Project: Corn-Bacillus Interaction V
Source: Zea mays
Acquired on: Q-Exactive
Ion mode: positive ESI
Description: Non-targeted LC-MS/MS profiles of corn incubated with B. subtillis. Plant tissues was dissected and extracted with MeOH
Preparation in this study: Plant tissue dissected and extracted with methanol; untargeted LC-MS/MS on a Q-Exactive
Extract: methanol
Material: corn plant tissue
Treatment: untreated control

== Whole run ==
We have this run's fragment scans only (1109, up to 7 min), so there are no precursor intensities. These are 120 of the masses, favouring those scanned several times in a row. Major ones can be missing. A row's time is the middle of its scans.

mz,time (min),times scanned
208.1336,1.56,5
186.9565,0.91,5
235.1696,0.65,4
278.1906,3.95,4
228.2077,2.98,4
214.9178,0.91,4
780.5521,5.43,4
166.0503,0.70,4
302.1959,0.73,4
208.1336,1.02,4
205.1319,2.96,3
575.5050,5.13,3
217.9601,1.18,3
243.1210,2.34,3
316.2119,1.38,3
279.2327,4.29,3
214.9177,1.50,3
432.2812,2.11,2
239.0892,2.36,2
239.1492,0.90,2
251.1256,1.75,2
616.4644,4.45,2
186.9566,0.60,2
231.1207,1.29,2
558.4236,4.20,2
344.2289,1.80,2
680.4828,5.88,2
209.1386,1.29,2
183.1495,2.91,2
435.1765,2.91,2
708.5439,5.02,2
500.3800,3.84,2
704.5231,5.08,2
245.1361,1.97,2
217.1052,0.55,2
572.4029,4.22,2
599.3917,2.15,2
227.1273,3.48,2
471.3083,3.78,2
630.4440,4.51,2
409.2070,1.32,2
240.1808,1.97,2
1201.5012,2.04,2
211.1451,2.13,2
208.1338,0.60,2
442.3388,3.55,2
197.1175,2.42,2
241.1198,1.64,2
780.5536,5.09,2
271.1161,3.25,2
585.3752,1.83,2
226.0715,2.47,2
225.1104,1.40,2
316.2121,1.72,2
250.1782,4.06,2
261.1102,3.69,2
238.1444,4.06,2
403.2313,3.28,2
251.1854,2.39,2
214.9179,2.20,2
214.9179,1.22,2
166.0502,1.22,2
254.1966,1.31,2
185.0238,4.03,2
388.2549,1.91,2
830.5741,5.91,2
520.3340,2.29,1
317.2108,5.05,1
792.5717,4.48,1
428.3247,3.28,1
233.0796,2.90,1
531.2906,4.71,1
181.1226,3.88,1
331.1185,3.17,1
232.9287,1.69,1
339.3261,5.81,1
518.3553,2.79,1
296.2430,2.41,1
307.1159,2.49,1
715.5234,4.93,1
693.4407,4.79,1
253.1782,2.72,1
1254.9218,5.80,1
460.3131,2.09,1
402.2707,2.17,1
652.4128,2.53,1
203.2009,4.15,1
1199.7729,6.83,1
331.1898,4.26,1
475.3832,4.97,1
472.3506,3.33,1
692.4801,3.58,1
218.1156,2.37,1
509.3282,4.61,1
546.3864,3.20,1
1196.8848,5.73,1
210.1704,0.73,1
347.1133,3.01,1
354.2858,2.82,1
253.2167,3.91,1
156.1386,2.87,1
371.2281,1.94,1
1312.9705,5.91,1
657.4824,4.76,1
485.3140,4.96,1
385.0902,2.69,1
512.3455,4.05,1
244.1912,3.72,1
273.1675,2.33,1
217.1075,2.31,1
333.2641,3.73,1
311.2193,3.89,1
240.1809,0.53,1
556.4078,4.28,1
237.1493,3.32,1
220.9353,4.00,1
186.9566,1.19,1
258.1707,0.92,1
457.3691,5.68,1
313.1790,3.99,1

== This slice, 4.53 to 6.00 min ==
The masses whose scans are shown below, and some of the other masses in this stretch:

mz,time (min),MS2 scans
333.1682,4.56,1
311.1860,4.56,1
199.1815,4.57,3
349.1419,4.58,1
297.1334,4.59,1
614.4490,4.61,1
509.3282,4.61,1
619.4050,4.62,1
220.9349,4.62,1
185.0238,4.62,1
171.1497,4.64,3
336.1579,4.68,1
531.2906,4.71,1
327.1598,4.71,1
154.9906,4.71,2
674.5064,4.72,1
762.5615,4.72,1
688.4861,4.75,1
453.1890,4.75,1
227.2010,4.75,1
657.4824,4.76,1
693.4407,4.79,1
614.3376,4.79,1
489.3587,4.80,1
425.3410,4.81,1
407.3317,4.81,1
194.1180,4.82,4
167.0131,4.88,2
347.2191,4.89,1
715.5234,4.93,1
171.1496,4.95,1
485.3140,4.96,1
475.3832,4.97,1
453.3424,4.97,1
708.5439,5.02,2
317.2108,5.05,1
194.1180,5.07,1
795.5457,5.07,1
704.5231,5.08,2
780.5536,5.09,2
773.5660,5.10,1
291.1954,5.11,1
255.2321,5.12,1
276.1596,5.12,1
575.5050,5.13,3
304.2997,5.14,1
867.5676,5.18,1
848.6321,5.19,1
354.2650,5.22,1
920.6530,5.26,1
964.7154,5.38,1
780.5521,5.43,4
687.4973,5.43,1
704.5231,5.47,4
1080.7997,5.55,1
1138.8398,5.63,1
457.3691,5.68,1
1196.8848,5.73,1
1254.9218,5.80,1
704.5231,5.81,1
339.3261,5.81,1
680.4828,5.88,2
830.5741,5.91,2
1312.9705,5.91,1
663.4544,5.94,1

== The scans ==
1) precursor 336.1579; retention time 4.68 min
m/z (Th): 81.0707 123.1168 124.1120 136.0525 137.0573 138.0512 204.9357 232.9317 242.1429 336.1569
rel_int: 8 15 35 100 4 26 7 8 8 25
By mass alone: 124.1120 C8H14N+, 123.1168 C9H15+. No formula scored well. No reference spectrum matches.

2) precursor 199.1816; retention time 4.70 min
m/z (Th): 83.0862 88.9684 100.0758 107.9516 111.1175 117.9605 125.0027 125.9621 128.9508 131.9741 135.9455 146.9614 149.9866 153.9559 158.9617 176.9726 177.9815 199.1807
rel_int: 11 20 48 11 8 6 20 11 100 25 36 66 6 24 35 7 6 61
Best ion formula, uncertain: C11H23N2O+. The call may need more than this one scan. Much of the strong signal is not assigned to this ion.

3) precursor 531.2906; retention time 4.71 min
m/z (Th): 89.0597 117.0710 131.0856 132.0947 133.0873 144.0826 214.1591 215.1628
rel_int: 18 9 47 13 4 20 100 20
By mass alone: 131.0856 C10H11+, 89.0597 C4H9O2+. Possible markers: 89.0597 (polyethylene glycol unit). No formula scored well. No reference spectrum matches.

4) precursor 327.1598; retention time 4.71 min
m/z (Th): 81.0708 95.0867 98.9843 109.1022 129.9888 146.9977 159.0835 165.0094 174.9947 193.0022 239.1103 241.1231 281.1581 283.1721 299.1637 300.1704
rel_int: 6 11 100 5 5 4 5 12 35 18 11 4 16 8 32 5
Composition C20H23O4+; not identified further. A better scan would help confirm this. Much of the strong signal is not assigned to this ion.

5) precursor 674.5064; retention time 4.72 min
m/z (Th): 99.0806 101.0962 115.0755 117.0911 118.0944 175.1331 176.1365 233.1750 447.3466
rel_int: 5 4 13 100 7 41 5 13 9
Likely PPG (11), CC(O)COC(C)COC(C)COC(C)COC(C)COC(C)COC(C)COC(C)COC(C)COC(C)COC(C)CO (C33H68O12, [M+NH4]+). (p = 0.70). Likely class: Organooxygen compounds.
Chance of each structure for C33H68O12 [M+NH4]+: 0.70 PPG (11), CC(O)COC(C)COC(C)COC(C)COC(C)COC(C)COC(C)COC(C)COC(C)COC(C)COC(C)CO; 0.30 something else
Assigned peaks: 233.1750 C12H25O4+; 175.1331 C9H19O3+; 117.0911 C6H13O2+; 115.0755 C6H11O2+; 101.0962 C6H13O+; 99.0806 C6H11O+

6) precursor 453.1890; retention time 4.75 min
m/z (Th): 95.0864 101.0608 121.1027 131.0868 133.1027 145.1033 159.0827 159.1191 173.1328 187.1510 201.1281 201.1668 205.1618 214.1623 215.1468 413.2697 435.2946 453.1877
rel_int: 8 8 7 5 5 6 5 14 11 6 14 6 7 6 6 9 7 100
Best ion formula, uncertain: C24H30NaO7+. This ion alone may not settle the call.

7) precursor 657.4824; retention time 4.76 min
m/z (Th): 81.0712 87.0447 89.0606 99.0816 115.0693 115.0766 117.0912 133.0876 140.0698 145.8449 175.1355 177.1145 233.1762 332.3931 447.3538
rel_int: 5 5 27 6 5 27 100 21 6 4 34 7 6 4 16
Comes out with scan 5, and together they fit one molecule, C33H68O12, as [M+NH4]+ there and [M+H]+ here. Tentatively PPG (11), CC(O)COC(C)COC(C)COC(C)COC(C)COC(C)COC(C)COC(C)COC(C)COC(C)COC(C)CO (C33H68O12, [M+H]+). A better scan would help confirm this. (p = 0.61).
Chance of each structure for C33H68O12 [M+H]+: 0.61 PPG (11), CC(O)COC(C)COC(C)COC(C)COC(C)COC(C)COC(C)COC(C)COC(C)COC(C)COC(C)CO; 0.39 something else
Assigned peaks: 117.0912 C6H13O2+; 89.0606 C4H9O2+; 87.0447 C4H7O2+

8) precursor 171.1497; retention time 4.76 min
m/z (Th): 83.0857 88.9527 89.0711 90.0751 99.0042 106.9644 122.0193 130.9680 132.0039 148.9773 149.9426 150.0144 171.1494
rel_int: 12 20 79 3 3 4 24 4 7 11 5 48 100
Best ion formula, uncertain: C9H19N2O+. A better scan would help confirm this.

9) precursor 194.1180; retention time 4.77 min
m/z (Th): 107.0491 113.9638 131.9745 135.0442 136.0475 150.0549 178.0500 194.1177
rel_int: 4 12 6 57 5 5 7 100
Best ion formula, uncertain: C11H16NO2+. (p = 0.79).
Assigned peaks: 194.1177 precursor; 150.0549 C8H8NO2+ (loss of C3H8); 135.0442 C8H7O2+ (loss of C3H9N); 107.0491 C7H7O+ (loss of C4H9NO)

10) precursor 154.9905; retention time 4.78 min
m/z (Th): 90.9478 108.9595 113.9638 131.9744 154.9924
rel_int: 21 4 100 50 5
Reads as inorganic or metal-containing ion. (p = 0.80)

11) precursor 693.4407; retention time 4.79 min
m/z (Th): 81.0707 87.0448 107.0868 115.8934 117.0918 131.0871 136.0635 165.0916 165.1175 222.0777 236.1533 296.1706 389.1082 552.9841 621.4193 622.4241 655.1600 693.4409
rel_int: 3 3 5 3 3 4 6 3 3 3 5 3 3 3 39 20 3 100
Ion C33H66NaO13+, likely [M+Na]+ of C33H66O13; structure open. This ion alone may not settle the call. (p = 0.90).
Assigned peaks: 693.4409 precursor; 165.0916 C10H13O2+; 117.0918 C6H13O2+; 87.0448 C4H7O2+; 81.0707 C6H9+

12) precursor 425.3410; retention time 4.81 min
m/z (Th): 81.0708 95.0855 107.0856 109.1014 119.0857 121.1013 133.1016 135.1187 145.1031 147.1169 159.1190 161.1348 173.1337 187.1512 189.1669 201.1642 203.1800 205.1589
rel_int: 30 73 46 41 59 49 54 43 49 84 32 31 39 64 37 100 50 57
By mass alone: 147.1169 C11H15+, 133.1016 C10H13+, 121.1013 C9H13+, 119.0857 C9H11+, 109.1014 C8H13+, 107.0856 C8H11+, 95.0855 C7H11+. Ranked ion formulas (unconfirmed): C29H45O2+, score 0.18. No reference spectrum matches.

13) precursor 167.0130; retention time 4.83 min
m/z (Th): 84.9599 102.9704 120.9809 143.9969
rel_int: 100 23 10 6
Likely calcium adduct ion: CaC5H7N2O2+. (p = 0.89)

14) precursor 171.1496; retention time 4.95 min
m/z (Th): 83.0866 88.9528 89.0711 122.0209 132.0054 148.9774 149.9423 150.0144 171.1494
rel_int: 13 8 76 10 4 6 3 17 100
Ion C9H19N2O+, likely [M+H]+ of C9H18N2O; structure open. A better scan would help confirm this. (p = 0.81).
Assigned peaks: 171.1494 precursor; 89.0711 C3H9N2O+ (loss of C6H10)

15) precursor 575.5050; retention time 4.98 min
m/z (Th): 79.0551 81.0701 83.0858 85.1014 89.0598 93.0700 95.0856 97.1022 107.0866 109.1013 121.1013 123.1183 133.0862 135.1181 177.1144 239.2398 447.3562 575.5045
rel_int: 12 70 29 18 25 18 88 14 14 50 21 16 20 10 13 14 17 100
Ion C37H67O4+, likely [M+H-H2O]+ of C37H68O5; structure open. (p = 0.90). Likely class: Glycerolipids.
Assigned peaks: 575.5045 precursor; 121.1013 C9H13+; 109.1013 C8H13+; 107.0866 C8H11+; 97.1022 C7H13+; 95.0856 C7H11+; 93.0700 C7H9+; 85.1014 C6H13+; 83.0858 C6H11+; 81.0701 C6H9+; 79.0551 C6H7+

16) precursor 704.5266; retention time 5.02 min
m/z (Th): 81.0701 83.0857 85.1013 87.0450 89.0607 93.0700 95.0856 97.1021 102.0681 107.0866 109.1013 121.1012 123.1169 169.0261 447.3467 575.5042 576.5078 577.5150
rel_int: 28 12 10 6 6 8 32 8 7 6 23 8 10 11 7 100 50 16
Tentatively CCCCC=CCC=CCCCCCCCC(=O)OC(COC(=O)CCCCCCCCCCCCCCCC)COP(=O)(O)OC or a related isomer (C38H71O8P, [M+NH4]+). (p = 0.52). Likely class: Glycerophospholipids.
Assigned peaks: 575.5042 C37H67O4+; 169.0261 C4H10O5P+; 123.1169 C9H15+; 121.1012 C9H13+; 109.1013 C8H13+; 97.1021 C7H13+; 95.0856 C7H11+; 93.0700 C7H9+; 87.0450 C4H7O2+; 85.1013 C6H13+; 83.0857 C6H11+; 81.0701 C6H9+

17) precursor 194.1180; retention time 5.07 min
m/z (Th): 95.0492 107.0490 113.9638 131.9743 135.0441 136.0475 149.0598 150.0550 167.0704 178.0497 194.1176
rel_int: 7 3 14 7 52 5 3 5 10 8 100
Ion C11H16NO2+, likely [M+H]+ of C11H15NO2; structure open. (p = 0.72).
Assigned peaks: 194.1176 precursor; 150.0550 C8H8NO2+ (loss of C3H8); 149.0598 C9H9O2+ (loss of C2H7N); 135.0441 C8H7O2+ (loss of C3H9N); 107.0490 C7H7O+ (loss of C4H9NO); 95.0492 C6H7O+ (loss of C5H9NO)

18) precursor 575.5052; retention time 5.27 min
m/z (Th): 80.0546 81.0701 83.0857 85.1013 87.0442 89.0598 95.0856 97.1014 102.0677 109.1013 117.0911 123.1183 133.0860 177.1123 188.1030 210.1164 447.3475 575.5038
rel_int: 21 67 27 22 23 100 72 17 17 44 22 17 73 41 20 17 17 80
Best ion formula, uncertain: C37H67O4+. The call may need more than this one scan. (p = 0.62).
Assigned peaks: 575.5038 precursor; 447.3475 C28H47O4+; 117.0911 C6H13O2+; 109.1013 C8H13+; 97.1014 C7H13+; 95.0856 C7H11+; 87.0442 C4H7O2+; 85.1013 C6H13+; 83.0857 C6H11+; 81.0701 C6H9+

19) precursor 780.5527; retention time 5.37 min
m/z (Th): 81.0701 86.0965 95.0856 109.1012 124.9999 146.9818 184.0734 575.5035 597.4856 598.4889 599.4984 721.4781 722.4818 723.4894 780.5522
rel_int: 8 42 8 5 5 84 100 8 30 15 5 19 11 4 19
Best ion formula, uncertain: C42H80NNaO8P+. (p = 0.78). Likely class: Glycerophospholipids.
Assigned peaks: 780.5522 precursor; 721.4781 C39H71NaO8P+ (loss of C3H9N); 146.9818 C2H5NaO4P+; 109.1012 C8H13+; 95.0856 C7H11+; 86.0965 C5H12N+; 81.0701 C6H9+

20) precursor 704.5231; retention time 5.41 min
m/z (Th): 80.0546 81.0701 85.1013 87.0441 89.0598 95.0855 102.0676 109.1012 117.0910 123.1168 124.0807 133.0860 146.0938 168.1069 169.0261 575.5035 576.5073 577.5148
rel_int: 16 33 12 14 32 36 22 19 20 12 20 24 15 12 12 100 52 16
Ion C38H75NO8P+, likely [M+NH4]+ of C38H71O8P; structure open. (p = 0.92). Likely class: Glycerophospholipids.
Assigned peaks: 575.5035 C37H67O4+; 169.0261 C4H10O5P+; 123.1168 C9H15+; 117.0910 C6H13O2+; 109.1012 C8H13+; 95.0855 C7H11+; 87.0441 C4H7O2+; 85.1013 C6H13+; 81.0701 C6H9+

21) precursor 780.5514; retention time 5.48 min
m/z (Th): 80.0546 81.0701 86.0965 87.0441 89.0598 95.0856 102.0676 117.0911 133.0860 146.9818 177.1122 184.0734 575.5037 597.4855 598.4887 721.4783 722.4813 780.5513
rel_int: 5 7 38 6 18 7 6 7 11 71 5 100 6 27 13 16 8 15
Probably PC 36:5, C44H78NO8P, as [M+H]+. (p = 0.77).
Assigned peaks: 780.5513 precursor; 721.4783 C41H70O8P+ (loss of C3H9N); 575.5037 C37H67O4+; 184.0734 C5H15NO4P+; 117.0911 C6H13O2+; 95.0856 C7H11+; 87.0441 C4H7O2+; 86.0965 C5H12N+; 81.0701 C6H9+

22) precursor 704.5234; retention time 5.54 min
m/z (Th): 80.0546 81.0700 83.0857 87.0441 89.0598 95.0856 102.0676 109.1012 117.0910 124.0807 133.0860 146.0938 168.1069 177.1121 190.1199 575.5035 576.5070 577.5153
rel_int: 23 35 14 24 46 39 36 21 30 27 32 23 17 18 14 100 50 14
Ion C38H75NO8P+, likely [M+NH4]+ of C38H71O8P; structure open. (p = 0.75). Likely class: Glycerophospholipids.
Assigned peaks: 575.5035 C37H67O4+; 117.0910 C6H13O2+; 109.1012 C8H13+; 95.0856 C7H11+; 87.0441 C4H7O2+; 83.0857 C6H11+; 81.0700 C6H9+

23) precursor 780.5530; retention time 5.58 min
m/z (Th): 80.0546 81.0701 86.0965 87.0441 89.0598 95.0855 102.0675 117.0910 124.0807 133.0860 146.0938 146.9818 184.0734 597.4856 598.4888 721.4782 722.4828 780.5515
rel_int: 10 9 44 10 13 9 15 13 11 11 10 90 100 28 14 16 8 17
Best ion formula, uncertain: C42H80NNaO8P+. (p = 0.78).
Assigned peaks: 780.5515 precursor; 721.4782 C39H71NaO8P+ (loss of C3H9N); 146.9818 C2H5NaO4P+; 146.0938 C8H13NNa+; 117.0910 C6H13O2+; 95.0855 C7H11+; 87.0441 C4H7O2+; 86.0965 C5H12N+; 81.0701 C6H9+

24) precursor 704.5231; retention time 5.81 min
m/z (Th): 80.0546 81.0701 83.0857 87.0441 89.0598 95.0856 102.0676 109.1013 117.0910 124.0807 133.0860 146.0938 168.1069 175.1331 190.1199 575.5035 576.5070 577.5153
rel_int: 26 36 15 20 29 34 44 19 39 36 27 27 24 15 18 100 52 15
Tentatively the lipid PA 35:2 (C38H71O8P, [M+NH4]+). (p = 0.58).
Assigned peaks: 575.5035 C37H67O4+; 175.1331 C9H19O3+; 117.0910 C6H13O2+; 109.1013 C8H13+; 95.0856 C7H11+; 87.0441 C4H7O2+; 83.0857 C6H11+; 81.0701 C6H9+

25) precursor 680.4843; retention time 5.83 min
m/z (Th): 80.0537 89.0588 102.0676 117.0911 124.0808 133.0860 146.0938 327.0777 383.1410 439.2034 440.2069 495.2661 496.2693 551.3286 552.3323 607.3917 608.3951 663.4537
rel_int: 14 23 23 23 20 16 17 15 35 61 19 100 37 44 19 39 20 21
Tentatively Tris(2,4-di-tert-butylphenyl)phosphate, CC(C)(C)c1ccc(OP(=O)(Oc2ccc(C(C)(C)C)cc2C(C)(C)C)Oc2ccc(C(C)(C)C)cc2C(C)(C)C)c(C(C)(C)C)c1 (C42H63O4P, [M+NH4]+). (p = 0.58).
Chance of each structure for C42H63O4P [M+NH4]+: 0.58 Tris(2,4-di-tert-butylphenyl)phosphate, CC(C)(C)c1ccc(OP(=O)(Oc2ccc(C(C)(C)C)cc2C(C)(C)C)Oc2ccc(C(C)(C)C)cc2C(C)(C)C)c(C(C)(C)C)c1; 0.42 something else
Assigned peaks: 663.4537 C42H64O4P+ (loss of NH3); 607.3917 C38H56O4P+ (loss of C4H11N); 551.3286 C34H48O4P+; 495.2661 C30H40O4P+; 439.2034 C26H32O4P+; 383.1410 C22H24O4P+; 327.0777 C18H16O4P+

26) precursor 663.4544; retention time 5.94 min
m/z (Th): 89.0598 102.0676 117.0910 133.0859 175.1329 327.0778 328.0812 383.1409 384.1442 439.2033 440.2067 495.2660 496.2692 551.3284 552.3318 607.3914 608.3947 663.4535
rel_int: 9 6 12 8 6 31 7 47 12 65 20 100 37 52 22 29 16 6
Elutes with scan 25, and together they fit one molecule, C42H63O4P, as [M+NH4]+ there and [M+H]+ here. Neutral formula C42H63O4P ([M+H]+); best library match Tris(2,4-di-tert-butylphenyl)phosphate, SMILES CC(C)(C)c1ccc(OP(=O)(Oc2ccc(C(C)(C)C)cc2C(C)(C)C)Oc2ccc(C(C)(C)C)cc2C(C)(C)C)c(C(C)(C)C)c1. No standard was run, so an isomer is possible.
Assigned peaks: 663.4535 precursor; 607.3914 C38H56O4P+ (loss of C4H8); 551.3284 C34H48O4P+; 495.2660 C30H40O4P+; 439.2033 C26H32O4P+; 383.1409 C22H24O4P+; 327.0778 C18H16O4P+

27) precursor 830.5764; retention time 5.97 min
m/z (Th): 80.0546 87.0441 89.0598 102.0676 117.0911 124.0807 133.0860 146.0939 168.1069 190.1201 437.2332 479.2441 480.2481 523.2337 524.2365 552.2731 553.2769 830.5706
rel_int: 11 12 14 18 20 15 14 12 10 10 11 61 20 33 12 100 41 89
By mass alone: 133.0860 C6H13O3+, 117.0911 C6H13O2+, 89.0598 C4H9O2+, 87.0441 C4H7O2+. No formula scored well. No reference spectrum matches.

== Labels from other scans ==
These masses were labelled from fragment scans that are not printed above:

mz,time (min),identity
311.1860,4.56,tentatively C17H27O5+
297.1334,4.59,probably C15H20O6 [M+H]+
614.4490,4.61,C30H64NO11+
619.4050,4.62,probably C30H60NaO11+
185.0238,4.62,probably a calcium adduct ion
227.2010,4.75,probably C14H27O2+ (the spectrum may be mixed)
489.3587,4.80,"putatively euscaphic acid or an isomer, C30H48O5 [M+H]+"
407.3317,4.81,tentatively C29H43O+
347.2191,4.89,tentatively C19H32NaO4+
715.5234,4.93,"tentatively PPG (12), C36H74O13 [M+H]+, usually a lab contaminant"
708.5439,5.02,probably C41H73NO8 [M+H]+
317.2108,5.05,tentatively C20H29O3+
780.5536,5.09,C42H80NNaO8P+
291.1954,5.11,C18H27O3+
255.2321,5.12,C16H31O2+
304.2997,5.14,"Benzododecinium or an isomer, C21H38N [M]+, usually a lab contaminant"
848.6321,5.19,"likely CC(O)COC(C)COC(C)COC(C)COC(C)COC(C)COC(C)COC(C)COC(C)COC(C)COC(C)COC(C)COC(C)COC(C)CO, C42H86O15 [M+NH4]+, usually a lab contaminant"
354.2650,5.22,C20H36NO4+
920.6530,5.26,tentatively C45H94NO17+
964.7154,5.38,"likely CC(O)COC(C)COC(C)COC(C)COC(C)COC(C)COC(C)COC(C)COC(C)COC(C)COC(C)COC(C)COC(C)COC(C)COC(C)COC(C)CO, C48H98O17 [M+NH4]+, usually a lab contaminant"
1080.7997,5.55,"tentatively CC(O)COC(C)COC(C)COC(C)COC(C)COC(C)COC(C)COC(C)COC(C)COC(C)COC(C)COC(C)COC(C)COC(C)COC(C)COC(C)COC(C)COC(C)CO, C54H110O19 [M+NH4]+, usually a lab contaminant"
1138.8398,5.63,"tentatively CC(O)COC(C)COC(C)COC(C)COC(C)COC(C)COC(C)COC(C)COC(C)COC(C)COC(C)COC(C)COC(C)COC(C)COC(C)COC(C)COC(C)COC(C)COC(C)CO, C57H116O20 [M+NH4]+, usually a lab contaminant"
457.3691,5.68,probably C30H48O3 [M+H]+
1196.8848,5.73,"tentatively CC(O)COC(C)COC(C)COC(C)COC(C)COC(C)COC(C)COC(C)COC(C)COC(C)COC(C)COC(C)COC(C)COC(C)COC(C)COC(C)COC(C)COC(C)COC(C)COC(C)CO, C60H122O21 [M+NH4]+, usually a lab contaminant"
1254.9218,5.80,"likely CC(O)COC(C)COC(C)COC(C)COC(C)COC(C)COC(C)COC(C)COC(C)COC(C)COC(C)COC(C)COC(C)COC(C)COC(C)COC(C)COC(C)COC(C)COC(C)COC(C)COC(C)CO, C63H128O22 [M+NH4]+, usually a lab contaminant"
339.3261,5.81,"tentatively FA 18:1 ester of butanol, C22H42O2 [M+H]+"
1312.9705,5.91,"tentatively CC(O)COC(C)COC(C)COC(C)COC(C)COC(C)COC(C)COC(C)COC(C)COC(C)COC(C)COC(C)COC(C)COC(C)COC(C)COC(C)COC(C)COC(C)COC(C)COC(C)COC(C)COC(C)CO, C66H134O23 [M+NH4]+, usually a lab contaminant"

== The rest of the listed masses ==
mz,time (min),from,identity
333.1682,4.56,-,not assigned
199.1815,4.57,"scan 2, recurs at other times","tentatively C11H23N2O+ (the spectrum may be mixed) (perhaps background, or a peak's tail)"
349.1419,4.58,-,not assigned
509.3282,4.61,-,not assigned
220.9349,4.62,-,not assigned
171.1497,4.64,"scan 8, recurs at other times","tentatively C9H19N2O+ (perhaps background, or a peak's tail)"
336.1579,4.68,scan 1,not assigned
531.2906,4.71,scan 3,not assigned
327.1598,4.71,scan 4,probably C20H23O4+ (the spectrum may be mixed)
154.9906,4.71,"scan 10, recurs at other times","probably an inorganic or metal-containing ion (perhaps background, or a peak's tail)"
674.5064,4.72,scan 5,"likely PPG (11), C33H68O12 [M+NH4]+, usually a lab contaminant"
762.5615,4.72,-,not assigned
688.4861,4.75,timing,probably [M+NH4]+ of the molecule that gives 693.4407 (C33H66O13)
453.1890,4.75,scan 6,tentatively C24H30NaO7+
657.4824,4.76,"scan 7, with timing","probably [M+H]+ of the molecule that gives 674.5064 (likely PPG (11)), usually a lab contaminant"
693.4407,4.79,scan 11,probably C33H66O13 [M+Na]+
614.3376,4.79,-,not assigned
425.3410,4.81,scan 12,not assigned
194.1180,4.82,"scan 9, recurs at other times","tentatively C11H16NO2+ (perhaps background, or a peak's tail)"
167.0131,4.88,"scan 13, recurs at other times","probably a calcium adduct ion (perhaps background, or a peak's tail)"
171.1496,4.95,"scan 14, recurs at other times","probably C9H18N2O [M+H]+ (perhaps background, or a peak's tail)"
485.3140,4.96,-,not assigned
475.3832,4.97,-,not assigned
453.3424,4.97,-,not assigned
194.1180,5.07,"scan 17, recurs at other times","probably C11H15NO2 [M+H]+ (perhaps background, or a peak's tail)"
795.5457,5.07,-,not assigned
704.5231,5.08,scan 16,"tentatively CCCCC=CCC=CCCCCCCCC(=O)OC(COC(=O)CCCCCCCCCCCCCCCC)COP(=O)(O)OC or an isomer, C38H71O8P [M+NH4]+"
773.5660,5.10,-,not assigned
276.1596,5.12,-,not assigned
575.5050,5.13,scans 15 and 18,probably C37H68O5 [M+H-H2O]+
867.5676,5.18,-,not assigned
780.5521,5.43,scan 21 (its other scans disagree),"likely PC 36:5, C44H78NO8P [M+H]+"
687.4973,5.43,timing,probably [M+H]+ of the molecule that gives 704.5231 (C38H71O8P)
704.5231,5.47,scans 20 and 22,probably C38H71O8P [M+NH4]+
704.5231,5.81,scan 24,"tentatively PA 35:2, C38H71O8P [M+NH4]+"
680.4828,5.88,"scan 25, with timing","probably [M+NH4]+ of the molecule that gives 663.4544 (putatively Tris(2,4-di-tert-butylphenyl)phosphate), usually a lab contaminant"
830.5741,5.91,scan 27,not assigned
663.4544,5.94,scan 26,"putatively Tris(2,4-di-tert-butylphenyl)phosphate, C42H63O4P [M+H]+, usually a lab contaminant"

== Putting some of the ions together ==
- At 4.72 min, 2 masses probably come from one molecule, likely PPG (11) (C33H68O12), usually a lab contaminant: 674.5064 [M+NH4]+ and 657.4824 [M+H]+.
- At 4.79 min, 2 masses probably come from one molecule, C33H66O13: 693.4407 [M+Na]+ and 688.4861 [M+NH4]+.
- At 5.47 min, 2 masses probably come from one molecule, C38H71O8P: 704.5231 [M+NH4]+ and 687.4973 [M+H]+.
- At 5.94 min, 2 masses probably come from one molecule, putatively Tris(2,4-di-tert-butylphenyl)phosphate (C42H63O4P), usually a lab contaminant: 663.4544 [M+H]+ and 680.4828 [M+NH4]+.